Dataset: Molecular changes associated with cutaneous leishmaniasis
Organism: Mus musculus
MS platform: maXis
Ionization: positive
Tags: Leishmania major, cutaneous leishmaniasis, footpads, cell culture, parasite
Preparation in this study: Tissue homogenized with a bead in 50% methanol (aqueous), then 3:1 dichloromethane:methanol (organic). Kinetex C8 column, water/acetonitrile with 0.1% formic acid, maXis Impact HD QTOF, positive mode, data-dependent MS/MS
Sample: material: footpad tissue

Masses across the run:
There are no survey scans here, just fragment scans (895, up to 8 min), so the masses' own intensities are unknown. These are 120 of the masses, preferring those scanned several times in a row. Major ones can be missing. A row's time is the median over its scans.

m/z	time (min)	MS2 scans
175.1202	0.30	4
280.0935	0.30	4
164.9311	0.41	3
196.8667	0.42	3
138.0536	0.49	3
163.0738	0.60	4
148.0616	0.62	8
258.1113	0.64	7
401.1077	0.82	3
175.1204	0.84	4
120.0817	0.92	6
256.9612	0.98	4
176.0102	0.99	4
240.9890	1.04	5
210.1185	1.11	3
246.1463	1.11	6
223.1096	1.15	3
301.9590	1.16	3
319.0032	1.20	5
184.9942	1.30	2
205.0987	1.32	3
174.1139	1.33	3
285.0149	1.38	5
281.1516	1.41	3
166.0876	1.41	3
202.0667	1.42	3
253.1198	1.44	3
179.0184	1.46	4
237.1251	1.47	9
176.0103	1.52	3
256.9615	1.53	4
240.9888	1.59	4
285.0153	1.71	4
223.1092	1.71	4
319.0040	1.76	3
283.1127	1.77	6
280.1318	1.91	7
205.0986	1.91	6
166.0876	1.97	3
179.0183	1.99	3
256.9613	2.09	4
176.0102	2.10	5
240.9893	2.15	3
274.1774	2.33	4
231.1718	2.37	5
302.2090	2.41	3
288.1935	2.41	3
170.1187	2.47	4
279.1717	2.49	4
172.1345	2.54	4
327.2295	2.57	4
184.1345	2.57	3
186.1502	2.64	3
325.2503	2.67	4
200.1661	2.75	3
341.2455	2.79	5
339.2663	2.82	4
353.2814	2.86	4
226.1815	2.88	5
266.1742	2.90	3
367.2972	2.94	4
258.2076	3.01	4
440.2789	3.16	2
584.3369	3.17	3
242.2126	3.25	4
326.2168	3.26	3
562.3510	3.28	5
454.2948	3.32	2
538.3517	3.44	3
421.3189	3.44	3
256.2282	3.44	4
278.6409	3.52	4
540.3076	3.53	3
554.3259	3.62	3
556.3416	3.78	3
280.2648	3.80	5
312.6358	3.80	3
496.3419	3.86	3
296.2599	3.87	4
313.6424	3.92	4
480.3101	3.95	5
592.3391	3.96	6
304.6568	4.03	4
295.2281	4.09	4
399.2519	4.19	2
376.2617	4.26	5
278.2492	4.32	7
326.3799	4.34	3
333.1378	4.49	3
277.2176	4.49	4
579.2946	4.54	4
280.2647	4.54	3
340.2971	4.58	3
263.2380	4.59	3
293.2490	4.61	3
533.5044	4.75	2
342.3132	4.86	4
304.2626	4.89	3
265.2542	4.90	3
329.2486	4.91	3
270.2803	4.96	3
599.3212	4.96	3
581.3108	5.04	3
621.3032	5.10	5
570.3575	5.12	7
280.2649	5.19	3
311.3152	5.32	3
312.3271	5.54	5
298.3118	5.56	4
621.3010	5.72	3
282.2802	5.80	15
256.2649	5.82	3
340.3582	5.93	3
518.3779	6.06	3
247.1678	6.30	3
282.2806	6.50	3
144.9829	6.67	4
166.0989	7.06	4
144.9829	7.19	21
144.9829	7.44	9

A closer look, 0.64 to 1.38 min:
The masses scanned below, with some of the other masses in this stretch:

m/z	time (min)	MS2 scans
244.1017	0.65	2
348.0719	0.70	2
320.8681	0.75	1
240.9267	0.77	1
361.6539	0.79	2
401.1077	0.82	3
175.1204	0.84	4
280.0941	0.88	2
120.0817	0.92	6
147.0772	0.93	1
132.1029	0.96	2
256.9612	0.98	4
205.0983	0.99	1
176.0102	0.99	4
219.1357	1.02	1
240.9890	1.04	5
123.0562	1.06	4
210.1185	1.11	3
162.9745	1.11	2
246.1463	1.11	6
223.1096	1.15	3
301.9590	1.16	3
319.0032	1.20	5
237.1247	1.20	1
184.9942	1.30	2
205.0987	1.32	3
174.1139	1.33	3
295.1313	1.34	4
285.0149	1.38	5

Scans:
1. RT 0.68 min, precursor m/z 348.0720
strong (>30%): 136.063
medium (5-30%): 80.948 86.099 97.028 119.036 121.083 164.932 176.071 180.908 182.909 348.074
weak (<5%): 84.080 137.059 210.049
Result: [M+H]+ of C10H14N5O7P; a weak lead is adenosine 5'-monophosphate, Nc1ncnc2c1ncn2C1OC(COP(=O)(O)O)C(O)C1O or something close to it. Confidence 0.61. Likely class: Purine nucleotides.
Candidates for C10H14N5O7P [M+H]+, with the chance of each: 0.11 adenosine 5'-monophosphate, Nc1ncnc2c1ncn2C1OC(COP(=O)(O)O)C(O)C1O; 0.06 2'-Adenylic acid, Nc1ncnc2c1ncn2C1OC(CO)C(O)C1OP(=O)(O)O; 0.05 Alpha-adenosine monophosphate, Nc1ncnc2ncn(C3OC(COP(=O)(O)O)C(O)C3O)c12; 0.05 7-(5-O-phosphono-ribofuranosyl)-7H-purin-2-amine, N=c1nc2ncn(C3OC(COP(=O)(O)O)C(O)C3O)c2c[nH]1; 0.04 3'-AMP, Nc1ncnc2c1ncn2C1OC(CO)C(OP(=O)(O)O)C1O; 0.69 something else
Peak assignments: m/z 84.080 C5H10N+; m/z 97.028 C5H5O2+; m/z 348.074 C10H15N5O7P+ precursor

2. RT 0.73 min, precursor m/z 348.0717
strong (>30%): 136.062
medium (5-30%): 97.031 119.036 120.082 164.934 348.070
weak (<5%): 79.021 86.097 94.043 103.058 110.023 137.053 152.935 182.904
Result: [M+H]+ of C10H14N5O7P; a weak lead is adenosine 5'-monophosphate, Nc1ncnc2c1ncn2C1OC(COP(=O)(O)O)C(O)C1O or something close to it. Confidence 0.69. Likely class: Purine nucleotides.
Candidates for C10H14N5O7P [M+H]+, with the chance of each: 0.12 adenosine 5'-monophosphate, Nc1ncnc2c1ncn2C1OC(COP(=O)(O)O)C(O)C1O; 0.09 N=c1ncn(C2OC(COP(=O)(O)O)C(O)C2O)c2nc[nH]c12; 0.06 2'-Adenylic acid, Nc1ncnc2c1ncn2C1OC(CO)C(O)C1OP(=O)(O)O; 0.04 Alpha-adenosine monophosphate, Nc1ncnc2ncn(C3OC(COP(=O)(O)O)C(O)C3O)c12; 0.04 7-(5-O-phosphono-ribofuranosyl)-7H-purin-2-amine, N=c1nc2ncn(C3OC(COP(=O)(O)O)C(O)C3O)c2c[nH]1; 0.65 something else
Peak assignments: m/z 120.082 C8H10N+; m/z 348.070 C10H15N5O7P+ precursor

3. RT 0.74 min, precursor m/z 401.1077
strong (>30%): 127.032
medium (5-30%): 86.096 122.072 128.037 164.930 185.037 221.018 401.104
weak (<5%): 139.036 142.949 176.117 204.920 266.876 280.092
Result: Ion formula probably C14H21N6O4S2+. Confidence 0.58.
Candidates for C14H20N6O4S2 [M+H]+, with the chance of each: 0.32 Cn1cnc(CC(N)C(=O)O)c1SSc1c(CC(N)C(=O)O)ncn1C; 0.06 ovothiol A disulfide, Cn1cnc(SSc2ncn(C)c2CC(N)C(=O)O)c1CC(N)C(=O)O; 0.62 something else
Peak assignments: m/z 86.096 C5H12N+; m/z 122.072 C6H8N3+; m/z 127.032 C5H7N2S+; m/z 164.930 C3HO4S2+; m/z 401.104 C14H21N6O4S2+ precursor

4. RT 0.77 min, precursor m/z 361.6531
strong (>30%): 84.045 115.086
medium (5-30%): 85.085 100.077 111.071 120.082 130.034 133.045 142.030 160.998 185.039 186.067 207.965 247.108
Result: Fragments with one fitting formula: 115.086 C5H11N2O+.

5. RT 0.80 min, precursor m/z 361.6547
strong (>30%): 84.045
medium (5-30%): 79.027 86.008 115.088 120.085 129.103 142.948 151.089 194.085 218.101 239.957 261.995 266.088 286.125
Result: Fragments with one fitting formula: 115.088 C5H11N2O+.

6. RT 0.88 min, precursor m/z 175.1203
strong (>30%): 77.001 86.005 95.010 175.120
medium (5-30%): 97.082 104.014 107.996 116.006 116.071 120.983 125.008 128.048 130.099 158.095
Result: The ion is C6H15N4O2+.

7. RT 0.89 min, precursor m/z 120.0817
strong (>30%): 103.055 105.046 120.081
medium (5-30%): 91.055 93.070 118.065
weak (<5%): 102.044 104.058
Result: The ion is C8H10N+. Confidence 1.00.
Peak assignments: m/z 91.055 C7H7+ (CH3N lost); m/z 93.070 C7H9+ (HCN lost); m/z 103.055 C8H7+ (NH3 lost); m/z 120.081 C8H10N+ precursor

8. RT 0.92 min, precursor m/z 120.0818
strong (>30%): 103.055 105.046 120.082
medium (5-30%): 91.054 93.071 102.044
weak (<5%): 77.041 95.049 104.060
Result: The ion is C8H10N+. Confidence 1.00.
Peak assignments: m/z 91.054 C7H7+ (CH3N lost); m/z 93.071 C7H9+ (HCN lost); m/z 103.055 C8H7+ (NH3 lost); m/z 120.082 C8H10N+ precursor

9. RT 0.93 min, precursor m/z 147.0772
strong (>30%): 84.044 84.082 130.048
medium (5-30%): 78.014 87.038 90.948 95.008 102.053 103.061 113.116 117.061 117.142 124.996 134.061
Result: The ion is C5H11N2O3+. This scan alone may not settle the call.

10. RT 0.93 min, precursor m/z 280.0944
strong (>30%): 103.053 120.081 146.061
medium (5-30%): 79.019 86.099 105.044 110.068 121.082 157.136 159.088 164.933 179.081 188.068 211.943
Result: Ion formula probably C8H20NNaO6P+. This ion alone may not settle the call. Confidence 0.62.
Peak assignments: m/z 79.019 C5H3O+; m/z 120.081 C8H10N+; m/z 188.068 C4H15NO5P+ (C4H5NaO lost)

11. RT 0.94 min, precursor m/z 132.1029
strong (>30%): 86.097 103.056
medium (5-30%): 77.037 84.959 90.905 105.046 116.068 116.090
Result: Likely formula C6H13NO2 ([M+H]+, ion C6H14NO2+). This scan alone may not settle the call. Confidence 0.86.
Candidates for C6H13NO2 [M+H]+, with the chance of each: 0.28 Leucine, CC(C)CC(N)C(=O)O; 0.03 Isoleucine, CCC(C)C(N)C(=O)O; 0.69 something else
Peak assignments: m/z 86.097 C5H12N+ (CH2O2 lost)

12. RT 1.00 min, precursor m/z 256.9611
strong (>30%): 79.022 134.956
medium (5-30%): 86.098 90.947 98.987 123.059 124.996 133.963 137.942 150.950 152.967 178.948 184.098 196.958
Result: Reads as inorganic or metal-containing ion. This scan alone may not settle the call. Confidence 0.76.

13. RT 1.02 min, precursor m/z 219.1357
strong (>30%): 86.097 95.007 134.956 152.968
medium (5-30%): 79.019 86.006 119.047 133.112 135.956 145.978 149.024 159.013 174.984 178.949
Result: Fragments with one fitting formula: 86.097 C5H12N+.

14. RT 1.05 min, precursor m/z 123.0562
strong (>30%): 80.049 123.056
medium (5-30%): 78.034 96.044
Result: Best structure, with high confidence: Nicotinamide, NC(=O)c1cccnc1 (C6H6N2O, [M+H]+). Confidence 0.90. Likely class: Pyridines and derivatives.
Candidates for C6H6N2O [M+H]+, with the chance of each: 0.90 Nicotinamide, NC(=O)c1cccnc1; 0.10 something else
Peak assignments: m/z 78.034 C5H4N+ (CH3NO lost); m/z 80.049 C5H6N+ (HNCO lost); m/z 96.044 C5H6NO+ (HCN lost); m/z 123.056 C6H7N2O+ precursor

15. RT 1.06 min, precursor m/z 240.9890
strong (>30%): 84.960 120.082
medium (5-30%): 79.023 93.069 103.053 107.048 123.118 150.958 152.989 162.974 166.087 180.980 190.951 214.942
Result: Reads as inorganic or metal-containing ion. This scan alone may not settle the call. Confidence 0.66.

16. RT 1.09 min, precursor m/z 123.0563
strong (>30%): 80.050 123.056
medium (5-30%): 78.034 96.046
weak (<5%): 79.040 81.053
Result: Best structure, with high confidence: Nicotinamide, NC(=O)c1cccnc1 (C6H6N2O, [M+H]+). Confidence 0.90. Likely class: Pyridines and derivatives.
Candidates for C6H6N2O [M+H]+, with the chance of each: 0.90 Nicotinamide, NC(=O)c1cccnc1; 0.10 something else
Peak assignments: m/z 78.034 C5H4N+ (CH3NO lost); m/z 80.050 C5H6N+ (HNCO lost); m/z 96.046 C5H6NO+ (HCN lost); m/z 123.056 C6H7N2O+ precursor

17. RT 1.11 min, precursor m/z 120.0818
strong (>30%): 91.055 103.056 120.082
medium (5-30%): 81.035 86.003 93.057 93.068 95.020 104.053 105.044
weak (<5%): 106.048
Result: The ion is C8H10N+. Confidence 1.00.
Peak assignments: m/z 91.055 C7H7+ (CH3N lost); m/z 93.068 C7H9+ (HCN lost); m/z 103.056 C8H7+ (NH3 lost); m/z 120.082 C8H10N+ precursor

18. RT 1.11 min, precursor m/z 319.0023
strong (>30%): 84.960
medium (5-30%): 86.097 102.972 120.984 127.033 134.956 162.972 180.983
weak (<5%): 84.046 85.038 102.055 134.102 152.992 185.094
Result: Reads as inorganic or metal-containing ion. This scan alone may not settle the call. Confidence 0.73.

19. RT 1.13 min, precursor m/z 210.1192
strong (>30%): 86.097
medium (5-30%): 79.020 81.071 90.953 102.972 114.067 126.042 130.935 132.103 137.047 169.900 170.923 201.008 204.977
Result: Fragments with one fitting formula: 86.097 C5H12N+.

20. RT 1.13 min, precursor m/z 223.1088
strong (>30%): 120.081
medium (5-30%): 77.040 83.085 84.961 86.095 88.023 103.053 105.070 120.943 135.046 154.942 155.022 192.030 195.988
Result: Tentative formulas, best first: C11H15N2O3+, score 0.16. Fragments with one fitting formula: 86.095 C5H12N+, 83.085 C6H11+.

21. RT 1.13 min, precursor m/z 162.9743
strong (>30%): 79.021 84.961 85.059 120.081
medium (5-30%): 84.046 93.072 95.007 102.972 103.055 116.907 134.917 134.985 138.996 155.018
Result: Unknown.

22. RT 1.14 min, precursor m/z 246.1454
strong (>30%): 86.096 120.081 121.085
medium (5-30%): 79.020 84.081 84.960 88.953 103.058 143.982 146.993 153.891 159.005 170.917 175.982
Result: Fragments with one fitting formula: 86.096 C5H12N+, 84.081 C5H10N+.

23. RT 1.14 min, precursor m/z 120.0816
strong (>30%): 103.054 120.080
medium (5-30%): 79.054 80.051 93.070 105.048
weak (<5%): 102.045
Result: The ion is C8H10N+. Possibly formed in the source. Confidence 1.00.
Peak assignments: m/z 79.054 C6H7+ (C2H3N lost); m/z 80.051 C5H6N+ (C3H4 lost); m/z 93.070 C7H9+ (HCN lost); m/z 103.054 C8H7+ (NH3 lost); m/z 120.080 C8H10N+ precursor

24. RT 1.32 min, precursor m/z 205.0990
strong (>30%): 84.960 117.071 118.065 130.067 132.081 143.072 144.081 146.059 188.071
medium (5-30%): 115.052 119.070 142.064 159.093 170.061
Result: Tentatively Tryptophan, NC(Cc1c[nH]c2ccccc12)C(=O)O (C11H12N2O2, [M+H]+). Confidence 0.68. Likely class: Indoles and derivatives.
Candidates for C11H12N2O2 [M+H]+, with the chance of each: 0.68 Tryptophan, NC(Cc1c[nH]c2ccccc12)C(=O)O; 0.32 something else
Peak assignments: m/z 115.052 C4H7N2O2+ (C7H6 lost); m/z 117.071 C9H9+ (C2H4N2O2 lost); m/z 118.065 C8H8N+ (C3H5NO2 lost); m/z 130.067 C9H8N+ (C2H5NO2 lost); m/z 132.081 C9H10N+ (C2H3NO2 lost); m/z 142.064 C10H8N+ (CH5NO2 lost); m/z 144.081 C10H10N+ (CH3NO2 lost); m/z 146.059 C9H8NO+ (C2H5NO lost); m/z 159.093 C10H11N2+ (CH2O2 lost); m/z 170.061 C11H8NO+ (H2O + NH3 lost); m/z 188.071 C11H10NO2+ (NH3 lost)

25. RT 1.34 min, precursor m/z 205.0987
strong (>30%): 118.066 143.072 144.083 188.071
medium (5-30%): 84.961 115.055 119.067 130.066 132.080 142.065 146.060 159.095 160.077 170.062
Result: The ion is C11H13N2O2+. Confidence 0.92. Likely class: Indoles and derivatives.
Candidates for C11H12N2O2 [M+H]+, with the chance of each: 0.22 Tryptophan, NC(Cc1c[nH]c2ccccc12)C(=O)O; 0.78 something else
Peak assignments: m/z 115.055 C9H7+ (C2H6N2O2 lost); m/z 118.066 C8H8N+ (C3H5NO2 lost); m/z 130.066 C9H8N+ (C2H5NO2 lost); m/z 132.080 C9H10N+ (C2H3NO2 lost); m/z 142.065 C10H8N+ (CH5NO2 lost); m/z 144.083 C10H10N+ (CH3NO2 lost); m/z 146.060 C9H8NO+ (C2H5NO lost); m/z 160.077 C10H10NO+ (CH3NO lost); m/z 188.071 C11H10NO2+ (NH3 lost)

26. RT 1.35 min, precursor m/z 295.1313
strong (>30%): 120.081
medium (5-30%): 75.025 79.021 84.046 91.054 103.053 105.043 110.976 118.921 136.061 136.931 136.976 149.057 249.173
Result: Ion formula probably C14H19N2O5+. Confidence 0.61. Likely class: Carboxylic acids and derivatives.
Peak assignments: m/z 84.046 C4H6NO+; m/z 91.054 C7H7+; m/z 103.053 C8H7+ (C6H12N2O5 lost); m/z 120.081 C8H10N+ (C6H9NO5 lost); m/z 136.061 C4H10NO4+ (C10H9NO lost); m/z 149.057 C4H9N2O4+ (C10H10O lost)

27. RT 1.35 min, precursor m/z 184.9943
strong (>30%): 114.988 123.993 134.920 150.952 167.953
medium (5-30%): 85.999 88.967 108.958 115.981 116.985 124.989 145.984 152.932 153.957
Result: Reads as inorganic or metal-containing ion. This scan alone may not settle the call. Confidence 0.76.

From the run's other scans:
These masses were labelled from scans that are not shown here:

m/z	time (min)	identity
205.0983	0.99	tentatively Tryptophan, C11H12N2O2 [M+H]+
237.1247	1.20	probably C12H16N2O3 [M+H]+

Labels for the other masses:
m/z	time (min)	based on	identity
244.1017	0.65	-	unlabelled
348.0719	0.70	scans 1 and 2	tentatively adenosine 5'-monophosphate or an isomer, C10H14N5O7P [M+H]+
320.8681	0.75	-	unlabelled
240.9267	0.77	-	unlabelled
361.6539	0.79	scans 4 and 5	unlabelled
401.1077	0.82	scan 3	tentatively C14H21N6O4S2+
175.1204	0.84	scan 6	probably C6H15N4O2+
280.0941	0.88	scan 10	tentatively C8H20NNaO6P+
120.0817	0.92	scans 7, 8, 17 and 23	C8H10N+
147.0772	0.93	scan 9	probably C5H11N2O3+
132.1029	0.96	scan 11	probably C6H13NO2 [M+H]+
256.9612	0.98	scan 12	probably an inorganic or metal-containing ion
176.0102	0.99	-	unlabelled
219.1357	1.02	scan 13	unlabelled
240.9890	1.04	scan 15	probably an inorganic or metal-containing ion
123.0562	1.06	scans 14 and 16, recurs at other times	Nicotinamide, C6H6N2O [M+H]+ (perhaps background, or a peak's tail)
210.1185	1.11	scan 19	unlabelled
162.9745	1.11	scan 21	unlabelled
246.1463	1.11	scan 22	unlabelled
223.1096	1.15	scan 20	unlabelled
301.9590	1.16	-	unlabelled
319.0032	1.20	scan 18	probably an inorganic or metal-containing ion
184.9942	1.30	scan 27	probably an inorganic or metal-containing ion
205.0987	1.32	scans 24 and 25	tentatively Tryptophan, C11H12N2O2 [M+H]+
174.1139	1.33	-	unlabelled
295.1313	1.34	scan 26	tentatively C14H19N2O5+
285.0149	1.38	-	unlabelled